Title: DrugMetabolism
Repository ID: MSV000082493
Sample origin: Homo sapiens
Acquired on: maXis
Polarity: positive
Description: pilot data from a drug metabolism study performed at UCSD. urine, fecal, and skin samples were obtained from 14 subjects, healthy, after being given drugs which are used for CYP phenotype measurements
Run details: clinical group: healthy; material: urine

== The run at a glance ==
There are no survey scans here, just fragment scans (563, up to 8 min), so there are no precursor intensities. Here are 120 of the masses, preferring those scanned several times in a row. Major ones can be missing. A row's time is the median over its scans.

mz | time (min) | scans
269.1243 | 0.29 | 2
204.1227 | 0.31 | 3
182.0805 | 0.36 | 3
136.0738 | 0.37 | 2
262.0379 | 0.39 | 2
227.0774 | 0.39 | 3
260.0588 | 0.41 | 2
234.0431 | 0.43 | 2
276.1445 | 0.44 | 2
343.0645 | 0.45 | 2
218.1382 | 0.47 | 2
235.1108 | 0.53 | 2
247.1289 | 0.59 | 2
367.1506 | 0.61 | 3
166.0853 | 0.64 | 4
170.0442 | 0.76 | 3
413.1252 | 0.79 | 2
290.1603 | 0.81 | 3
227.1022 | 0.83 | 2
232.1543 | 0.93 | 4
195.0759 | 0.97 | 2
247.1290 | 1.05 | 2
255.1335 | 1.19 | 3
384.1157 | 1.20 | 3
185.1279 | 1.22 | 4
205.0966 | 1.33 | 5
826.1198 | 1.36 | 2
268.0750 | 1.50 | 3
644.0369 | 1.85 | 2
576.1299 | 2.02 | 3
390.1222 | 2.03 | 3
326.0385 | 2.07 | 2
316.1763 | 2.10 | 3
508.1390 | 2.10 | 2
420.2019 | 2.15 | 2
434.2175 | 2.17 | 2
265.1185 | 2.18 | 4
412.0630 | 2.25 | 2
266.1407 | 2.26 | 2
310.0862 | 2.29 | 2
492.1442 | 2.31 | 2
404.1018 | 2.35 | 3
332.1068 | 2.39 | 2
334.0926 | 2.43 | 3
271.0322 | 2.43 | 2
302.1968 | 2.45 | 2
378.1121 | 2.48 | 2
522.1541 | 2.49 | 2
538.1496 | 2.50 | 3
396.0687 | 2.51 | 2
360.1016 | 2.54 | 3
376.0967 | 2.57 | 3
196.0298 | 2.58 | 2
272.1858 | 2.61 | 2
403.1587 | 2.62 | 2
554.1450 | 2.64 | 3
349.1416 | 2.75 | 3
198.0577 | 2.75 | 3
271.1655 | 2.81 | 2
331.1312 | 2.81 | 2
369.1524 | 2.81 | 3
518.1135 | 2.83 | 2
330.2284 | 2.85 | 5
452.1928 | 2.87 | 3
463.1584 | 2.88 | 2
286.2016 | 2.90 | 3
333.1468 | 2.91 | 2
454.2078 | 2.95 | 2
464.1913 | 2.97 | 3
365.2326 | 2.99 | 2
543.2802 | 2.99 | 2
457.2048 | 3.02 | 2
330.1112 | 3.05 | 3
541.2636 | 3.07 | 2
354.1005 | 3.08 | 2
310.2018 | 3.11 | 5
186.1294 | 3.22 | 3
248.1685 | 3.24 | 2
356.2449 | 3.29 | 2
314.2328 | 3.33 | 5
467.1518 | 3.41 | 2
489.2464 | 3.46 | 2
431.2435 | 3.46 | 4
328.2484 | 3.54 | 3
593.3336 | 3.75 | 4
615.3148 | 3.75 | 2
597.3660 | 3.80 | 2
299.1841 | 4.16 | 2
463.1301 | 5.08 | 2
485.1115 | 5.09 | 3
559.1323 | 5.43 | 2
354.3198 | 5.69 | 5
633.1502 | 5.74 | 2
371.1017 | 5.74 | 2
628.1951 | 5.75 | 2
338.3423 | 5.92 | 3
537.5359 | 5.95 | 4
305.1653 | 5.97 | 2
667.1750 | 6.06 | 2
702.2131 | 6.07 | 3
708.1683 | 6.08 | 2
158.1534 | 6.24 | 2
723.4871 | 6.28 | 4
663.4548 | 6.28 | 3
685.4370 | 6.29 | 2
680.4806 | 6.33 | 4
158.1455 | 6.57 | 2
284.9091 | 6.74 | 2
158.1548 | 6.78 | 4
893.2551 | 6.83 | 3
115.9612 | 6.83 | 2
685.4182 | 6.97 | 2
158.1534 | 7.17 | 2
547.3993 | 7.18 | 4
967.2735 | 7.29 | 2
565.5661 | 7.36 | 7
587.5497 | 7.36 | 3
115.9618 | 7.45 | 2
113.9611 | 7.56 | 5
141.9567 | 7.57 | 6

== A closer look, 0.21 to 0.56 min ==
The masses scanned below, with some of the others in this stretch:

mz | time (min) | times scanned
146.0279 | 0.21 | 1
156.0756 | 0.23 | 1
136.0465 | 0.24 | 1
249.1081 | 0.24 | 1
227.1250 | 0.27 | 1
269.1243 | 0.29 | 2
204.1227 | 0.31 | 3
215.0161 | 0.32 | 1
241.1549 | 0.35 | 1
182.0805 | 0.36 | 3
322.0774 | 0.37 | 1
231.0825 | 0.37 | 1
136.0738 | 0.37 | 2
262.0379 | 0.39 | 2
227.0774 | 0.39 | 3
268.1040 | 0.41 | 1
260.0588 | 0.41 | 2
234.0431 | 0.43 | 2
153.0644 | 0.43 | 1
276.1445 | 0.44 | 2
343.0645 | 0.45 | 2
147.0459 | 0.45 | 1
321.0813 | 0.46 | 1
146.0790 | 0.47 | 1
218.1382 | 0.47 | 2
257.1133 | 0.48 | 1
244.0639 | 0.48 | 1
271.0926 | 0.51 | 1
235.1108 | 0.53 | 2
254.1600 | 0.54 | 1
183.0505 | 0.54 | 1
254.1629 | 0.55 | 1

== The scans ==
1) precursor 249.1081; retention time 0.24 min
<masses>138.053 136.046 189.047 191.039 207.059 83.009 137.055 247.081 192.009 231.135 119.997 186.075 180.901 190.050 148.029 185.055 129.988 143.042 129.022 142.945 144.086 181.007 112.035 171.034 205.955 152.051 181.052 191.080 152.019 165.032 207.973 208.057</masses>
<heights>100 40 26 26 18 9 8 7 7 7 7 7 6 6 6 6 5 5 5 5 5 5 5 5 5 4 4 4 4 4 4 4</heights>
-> Tentative composition C8H14N6NaO2+. This scan alone may not settle the call.
Peaks: 186.075: C7H9N5Na+ (loss of CH5NO2); 83.009: C2H4NaO2+ (loss of C6H10N6)
Structure candidates for C4H7N3O [2M+Na]+, most likely first: 3-(N-Nitrosomethylamino)propionitrile, CN(CCC#N)N=O 0.11; 2-cyanoethylurea, N#CCCNC(N)=O 0.03; none of these 0.86

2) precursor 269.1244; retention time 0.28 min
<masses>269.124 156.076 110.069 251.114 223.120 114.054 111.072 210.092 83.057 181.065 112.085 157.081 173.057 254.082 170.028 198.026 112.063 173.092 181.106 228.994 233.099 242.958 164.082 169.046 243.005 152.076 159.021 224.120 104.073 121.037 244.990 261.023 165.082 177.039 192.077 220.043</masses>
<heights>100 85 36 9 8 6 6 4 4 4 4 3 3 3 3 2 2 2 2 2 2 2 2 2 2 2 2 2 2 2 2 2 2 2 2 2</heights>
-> [M+H]+ of C11H16N4O4, probably N-Acetyl-L-carnosine, CC(=O)NCCC(=O)NC(Cc1cnc[nH]1)C(=O)O.
Peaks: 269.124: precursor; 251.114: C11H15N4O3+ (loss of H2O); 223.120: C10H15N4O2+ (loss of CH2O2); 156.076: C6H10N3O2+ (*NC(Cc1cnc[nH]1)C(=O)O); 114.054: C5H8NO2+ (*C(=O)CCNC(C)=O)
Structure candidates for C11H16N4O4 [M+H]+, most likely first: N-Acetyl-L-carnosine, CC(=O)NCCC(=O)NC(Cc1cnc[nH]1)C(=O)O 0.86; none of these 0.14

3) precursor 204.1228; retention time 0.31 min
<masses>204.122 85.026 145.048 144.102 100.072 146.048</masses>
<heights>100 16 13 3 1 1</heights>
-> Composition C9H18NO4+; not identified further.

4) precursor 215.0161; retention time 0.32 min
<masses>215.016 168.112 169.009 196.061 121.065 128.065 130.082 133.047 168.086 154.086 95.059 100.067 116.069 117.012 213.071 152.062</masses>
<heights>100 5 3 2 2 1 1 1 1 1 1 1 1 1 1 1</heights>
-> Composition C6H8NaO7+; not identified further. This ion alone may not settle the call.

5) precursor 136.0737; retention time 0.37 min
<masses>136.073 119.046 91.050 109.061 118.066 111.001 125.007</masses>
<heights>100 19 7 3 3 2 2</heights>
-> Likely formula C6H11NO ([M+Na]+, ion C6H11NNaO+). This scan alone may not settle the call.
Peaks: 136.073: precursor; 119.046: C6H8NaO+ (loss of NH3); 109.061: C5H10NaO+ (loss of HCN)
Structure candidates for C6H11NO [M+Na]+, most likely first: N-isopropylacrylamide, C=CC(=O)NC(C)C 0.29; none of these 0.71

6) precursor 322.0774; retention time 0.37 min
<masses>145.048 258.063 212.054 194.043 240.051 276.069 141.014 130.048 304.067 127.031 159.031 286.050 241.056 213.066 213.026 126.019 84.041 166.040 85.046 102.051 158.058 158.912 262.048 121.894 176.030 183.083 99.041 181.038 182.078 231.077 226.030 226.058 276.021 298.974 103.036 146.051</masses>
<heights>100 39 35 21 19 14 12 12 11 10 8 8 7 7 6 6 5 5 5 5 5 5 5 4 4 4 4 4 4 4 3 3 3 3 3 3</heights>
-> Likely formula C11H15NO10 ([M+H]+, ion C11H16NO10+). Class: Carboxylic acids and derivatives.
Peaks: 304.067: C11H14NO9+ (loss of H2O); 276.069: C10H14NO8+ (loss of CH2O2); 240.051: C10H10NO6+; 212.054: C9H10NO5+ (loss of C2H6O5); 194.043: C9H8NO4+; 145.048: C6H9O4+ (loss of C5H7NO6); 130.048: C5H8NO3+ (loss of C6H8O7); 126.019: C5H4NO3+ (loss of C6H12O7)
Structure candidates for C11H15NO10 [M+H]+, most likely first: O=C(O)CCC(NC(=O)CC(O)(CC(=O)O)C(=O)O)C(=O)O 0.14; O=C(O)CCC(NC(CC(C(=O)O)C(=O)O)C(=O)O)C(=O)O (in silico) 0.05; none of these 0.81

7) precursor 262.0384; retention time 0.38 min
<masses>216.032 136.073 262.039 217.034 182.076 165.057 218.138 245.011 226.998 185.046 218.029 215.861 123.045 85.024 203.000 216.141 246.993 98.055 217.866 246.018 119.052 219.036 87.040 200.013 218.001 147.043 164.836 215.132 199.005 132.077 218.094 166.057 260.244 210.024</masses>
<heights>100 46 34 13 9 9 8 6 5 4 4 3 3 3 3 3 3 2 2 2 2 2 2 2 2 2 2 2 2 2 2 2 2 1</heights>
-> [M+H]+ of C9H11NO6S, probably tyrosine O-sulfate, NC(Cc1ccc(OS(=O)(=O)O)cc1)C(=O)O. Class: Carboxylic acids and derivatives.
Peaks: 262.039: precursor; 245.011: C9H9O6S+ (loss of NH3); 226.998: C9H7O5S+ (loss of H2O + NH3); 216.032: C8H10NO4S+ (loss of CH2O2)
Structure candidates for C9H11NO6S [M+H]+, most likely first: tyrosine O-sulfate, NC(Cc1ccc(OS(=O)(=O)O)cc1)C(=O)O 0.71; none of these 0.29

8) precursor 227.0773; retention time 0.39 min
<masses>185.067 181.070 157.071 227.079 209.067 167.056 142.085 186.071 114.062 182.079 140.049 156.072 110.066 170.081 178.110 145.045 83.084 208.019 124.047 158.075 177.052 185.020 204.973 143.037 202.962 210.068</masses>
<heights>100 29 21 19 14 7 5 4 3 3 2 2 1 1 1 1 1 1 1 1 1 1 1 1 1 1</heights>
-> [M+H]+ of C8H10N4O4, probably 5-Acetylamino-6-formylamino-3-methyluracil, CC(=O)Nc1c(NC=O)[nH]c(=O)n(C)c1=O. Class: Organonitrogen compounds.
Peaks: 227.079: precursor; 209.067: C8H9N4O3+ (loss of H2O); 185.067: C6H9N4O3+ (loss of C2H2O); 181.070: C7H9N4O2+ (loss of CH2O2); 167.056: C6H7N4O2+ (loss of C2H4O2); 157.071: C5H9N4O2+ (loss of C3H2O2)
Structure candidates for C8H10N4O4 [M+H]+, most likely first: 5-Acetylamino-6-formylamino-3-methyluracil, CC(=O)Nc1c(NC=O)[nH]c(=O)n(C)c1=O 0.79; none of these 0.21

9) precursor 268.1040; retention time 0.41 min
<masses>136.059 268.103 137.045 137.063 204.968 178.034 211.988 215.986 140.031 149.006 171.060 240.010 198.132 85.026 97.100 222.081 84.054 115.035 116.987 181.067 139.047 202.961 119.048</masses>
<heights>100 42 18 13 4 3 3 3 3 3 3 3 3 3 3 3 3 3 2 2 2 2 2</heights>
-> [M+H]+ of C10H13N5O4; a weak lead is Adenosine, Nc1ncnc2c1ncn2C1OC(CO)C(O)C1O or something close to it. This scan alone may not settle the call.
Peaks: 268.103: precursor; 137.045: C5H5N4O+ (loss of C5H9NO3); 136.059: C4H10NO4+ (loss of C6H4N4)
Structure candidates for C10H13N5O4 [M+H]+, most likely first: Adenosine, Nc1ncnc2c1ncn2C1OC(CO)C(O)C1O 0.24; 2-(6-aminopurin-9-yl)-5-methoxyoxolane-3,4-diol, COC1OC(n2cnc3c(N)ncnc32)C(O)C1O 0.07; 2-(hydroxymethyl)-5-(2-imino-1H-purin-9-yl)oxolane-3,4-diol, N=c1nc2c(c[nH]1)ncn2C1OC(CO)C(O)C1O 0.03; none of these 0.66

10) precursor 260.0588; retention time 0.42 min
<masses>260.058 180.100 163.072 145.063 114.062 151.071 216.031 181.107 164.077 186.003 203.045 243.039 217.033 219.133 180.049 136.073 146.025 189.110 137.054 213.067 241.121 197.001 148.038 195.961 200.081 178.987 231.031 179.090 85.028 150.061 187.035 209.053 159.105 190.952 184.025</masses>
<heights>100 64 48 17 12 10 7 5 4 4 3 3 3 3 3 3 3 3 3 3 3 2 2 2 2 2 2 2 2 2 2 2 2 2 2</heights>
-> Composition C10H14NO5S+; not identified further. This scan alone may not settle the call.

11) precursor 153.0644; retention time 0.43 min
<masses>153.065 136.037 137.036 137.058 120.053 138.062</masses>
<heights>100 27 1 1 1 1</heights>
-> Composition C7H9N2O2+; not identified further. This scan alone may not settle the call.

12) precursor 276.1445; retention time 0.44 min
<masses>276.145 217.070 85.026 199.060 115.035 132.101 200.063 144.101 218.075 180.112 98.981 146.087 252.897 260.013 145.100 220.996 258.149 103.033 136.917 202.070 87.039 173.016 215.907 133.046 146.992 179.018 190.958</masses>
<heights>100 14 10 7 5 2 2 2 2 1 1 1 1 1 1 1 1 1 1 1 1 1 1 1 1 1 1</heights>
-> A weak lead: CAR 5:1;O2, C12H21NO6, [M+H]+.
Peaks: 276.145: precursor; 217.070: C9H13O6+ (loss of C3H9N); 202.070: C8H12NO5+ (loss of C4H10O); 199.060: C9H11O5+; 146.992: C4H3O6+ (loss of C8H19N); 145.100: C11H13+; 144.101: C7H14NO2+ (loss of C5H8O4); 132.101: C6H14NO2+ (loss of C6H8O4)

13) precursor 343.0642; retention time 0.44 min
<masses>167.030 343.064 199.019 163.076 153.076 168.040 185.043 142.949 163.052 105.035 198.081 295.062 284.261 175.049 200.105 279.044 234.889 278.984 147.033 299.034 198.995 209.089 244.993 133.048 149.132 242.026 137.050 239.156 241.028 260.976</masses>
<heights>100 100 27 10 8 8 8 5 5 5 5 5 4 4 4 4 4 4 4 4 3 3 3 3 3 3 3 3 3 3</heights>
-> Tentative composition C12H16NaO10+. This scan alone may not settle the call.
Peaks: 343.064: precursor; 199.019: C6H8NaO6+ (loss of C6H8O4); 167.030: C6H8NaO4+ (loss of C6H8O6); 163.076: C10H11O2+ (loss of C2H5NaO8); 153.076: C5H13O5+ (loss of C7H3NaO5)

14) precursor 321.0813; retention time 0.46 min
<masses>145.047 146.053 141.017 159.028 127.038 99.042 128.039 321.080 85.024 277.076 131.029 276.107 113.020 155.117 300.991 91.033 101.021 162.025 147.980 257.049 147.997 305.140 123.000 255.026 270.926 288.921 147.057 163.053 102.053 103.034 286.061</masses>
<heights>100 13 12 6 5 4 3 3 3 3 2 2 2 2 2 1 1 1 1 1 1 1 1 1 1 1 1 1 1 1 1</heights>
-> Likely formula C12H16O10 ([M+H]+, ion C12H17O10+). Class: Organooxygen compounds.
Peaks: 321.080: precursor; 159.028: C6H7O5+ (loss of C6H10O5); 145.047: C6H9O4+ (loss of C6H8O6); 141.017: C6H5O4+ (loss of C6H12O6); 127.038: C6H7O3+ (loss of C6H10O7)

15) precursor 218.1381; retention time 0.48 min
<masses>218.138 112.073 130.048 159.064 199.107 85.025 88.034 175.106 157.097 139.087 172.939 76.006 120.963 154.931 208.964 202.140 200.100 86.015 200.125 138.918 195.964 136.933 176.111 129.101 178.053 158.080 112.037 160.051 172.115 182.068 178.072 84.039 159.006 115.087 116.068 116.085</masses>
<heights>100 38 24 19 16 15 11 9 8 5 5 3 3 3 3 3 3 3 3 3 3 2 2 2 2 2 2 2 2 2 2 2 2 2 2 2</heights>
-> Tentative composition C10H20NO4+.

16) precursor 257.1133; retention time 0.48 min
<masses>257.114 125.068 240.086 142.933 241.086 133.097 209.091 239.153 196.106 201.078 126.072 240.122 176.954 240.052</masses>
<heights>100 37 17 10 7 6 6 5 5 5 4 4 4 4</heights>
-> Tentative composition C11H17N2O5+.

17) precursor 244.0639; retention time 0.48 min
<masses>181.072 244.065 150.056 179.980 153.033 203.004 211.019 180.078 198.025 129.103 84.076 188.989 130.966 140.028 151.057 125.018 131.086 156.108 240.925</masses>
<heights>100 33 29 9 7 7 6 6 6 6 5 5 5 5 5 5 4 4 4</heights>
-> Candidate ion formulas, none certain: C10H14NO4S+ 0.13.

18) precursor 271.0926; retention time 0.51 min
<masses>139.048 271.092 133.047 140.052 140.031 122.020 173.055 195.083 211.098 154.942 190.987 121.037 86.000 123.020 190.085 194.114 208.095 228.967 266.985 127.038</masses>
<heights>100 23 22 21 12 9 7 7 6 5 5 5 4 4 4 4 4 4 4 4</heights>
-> Likely formula C11H14N2O6 ([M+H]+, ion C11H15N2O6+).
Peaks: 271.092: precursor; 173.055: C6H9N2O4+ (loss of C5H6O2); 133.047: C5H9O4+ (loss of C6H6N2O2)
Structure candidates for C11H14N2O6 [M+H]+, most likely first: 1 Beta-ribofuranosylpyridin-4-one 3-carboxamide, NC(=O)c1cn(C2OC(CO)C(O)C2O)ccc1=O 0.13; NC(=O)c1cccn(C2OC(CO)C(O)C2O)c1=O 0.06; none of these 0.81

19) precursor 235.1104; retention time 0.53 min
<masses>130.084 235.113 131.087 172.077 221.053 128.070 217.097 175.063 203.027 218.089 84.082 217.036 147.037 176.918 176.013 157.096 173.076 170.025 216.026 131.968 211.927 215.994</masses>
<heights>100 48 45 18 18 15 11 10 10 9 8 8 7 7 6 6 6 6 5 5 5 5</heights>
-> Candidate ion formulas, none certain: C9H19N2O3S+ 0.23. Small ions: 84.082 C5H10N+.

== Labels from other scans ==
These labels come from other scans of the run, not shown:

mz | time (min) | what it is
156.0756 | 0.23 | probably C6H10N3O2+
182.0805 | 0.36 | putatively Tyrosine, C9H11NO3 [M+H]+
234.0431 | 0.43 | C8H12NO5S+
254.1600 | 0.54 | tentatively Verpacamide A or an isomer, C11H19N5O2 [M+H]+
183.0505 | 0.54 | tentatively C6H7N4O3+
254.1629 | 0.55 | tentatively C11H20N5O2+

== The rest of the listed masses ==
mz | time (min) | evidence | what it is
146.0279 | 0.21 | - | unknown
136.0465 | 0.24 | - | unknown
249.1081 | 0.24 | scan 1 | tentatively C8H14N6NaO2+
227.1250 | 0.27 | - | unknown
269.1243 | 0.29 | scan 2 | likely N-Acetyl-L-carnosine, C11H16N4O4 [M+H]+
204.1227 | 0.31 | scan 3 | probably C9H18NO4+
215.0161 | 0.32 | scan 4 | probably C6H8NaO7+
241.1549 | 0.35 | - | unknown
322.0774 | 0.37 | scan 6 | probably C11H15NO10 [M+H]+
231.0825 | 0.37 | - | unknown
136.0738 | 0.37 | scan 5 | probably C6H11NO [M+Na]+
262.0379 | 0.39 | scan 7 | likely tyrosine O-sulfate, C9H11NO6S [M+H]+
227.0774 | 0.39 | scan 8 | likely 5-Acetylamino-6-formylamino-3-methyluracil, C8H10N4O4 [M+H]+
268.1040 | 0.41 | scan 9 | tentatively Adenosine or an isomer, C10H13N5O4 [M+H]+
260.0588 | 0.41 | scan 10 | probably C10H14NO5S+
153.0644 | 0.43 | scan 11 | probably C7H9N2O2+
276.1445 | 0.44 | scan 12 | tentatively CAR 5:1;O2, C12H21NO6 [M+H]+
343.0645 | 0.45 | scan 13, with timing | probably [M+Na]+ of the molecule that gives 321.0813 (C12H16O10)
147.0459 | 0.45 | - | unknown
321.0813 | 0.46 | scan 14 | probably C12H16O10 [M+H]+
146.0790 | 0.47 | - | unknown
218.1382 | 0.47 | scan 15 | tentatively C10H20NO4+
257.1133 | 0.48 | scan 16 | tentatively C11H17N2O5+
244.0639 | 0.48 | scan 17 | unknown
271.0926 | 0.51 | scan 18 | probably C11H14N2O6 [M+H]+
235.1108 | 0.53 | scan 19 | unknown

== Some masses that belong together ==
- At 0.46 min, 2 masses probably come from one molecule, C12H16O10: 321.0813 [M+H]+ and 343.0645 [M+Na]+.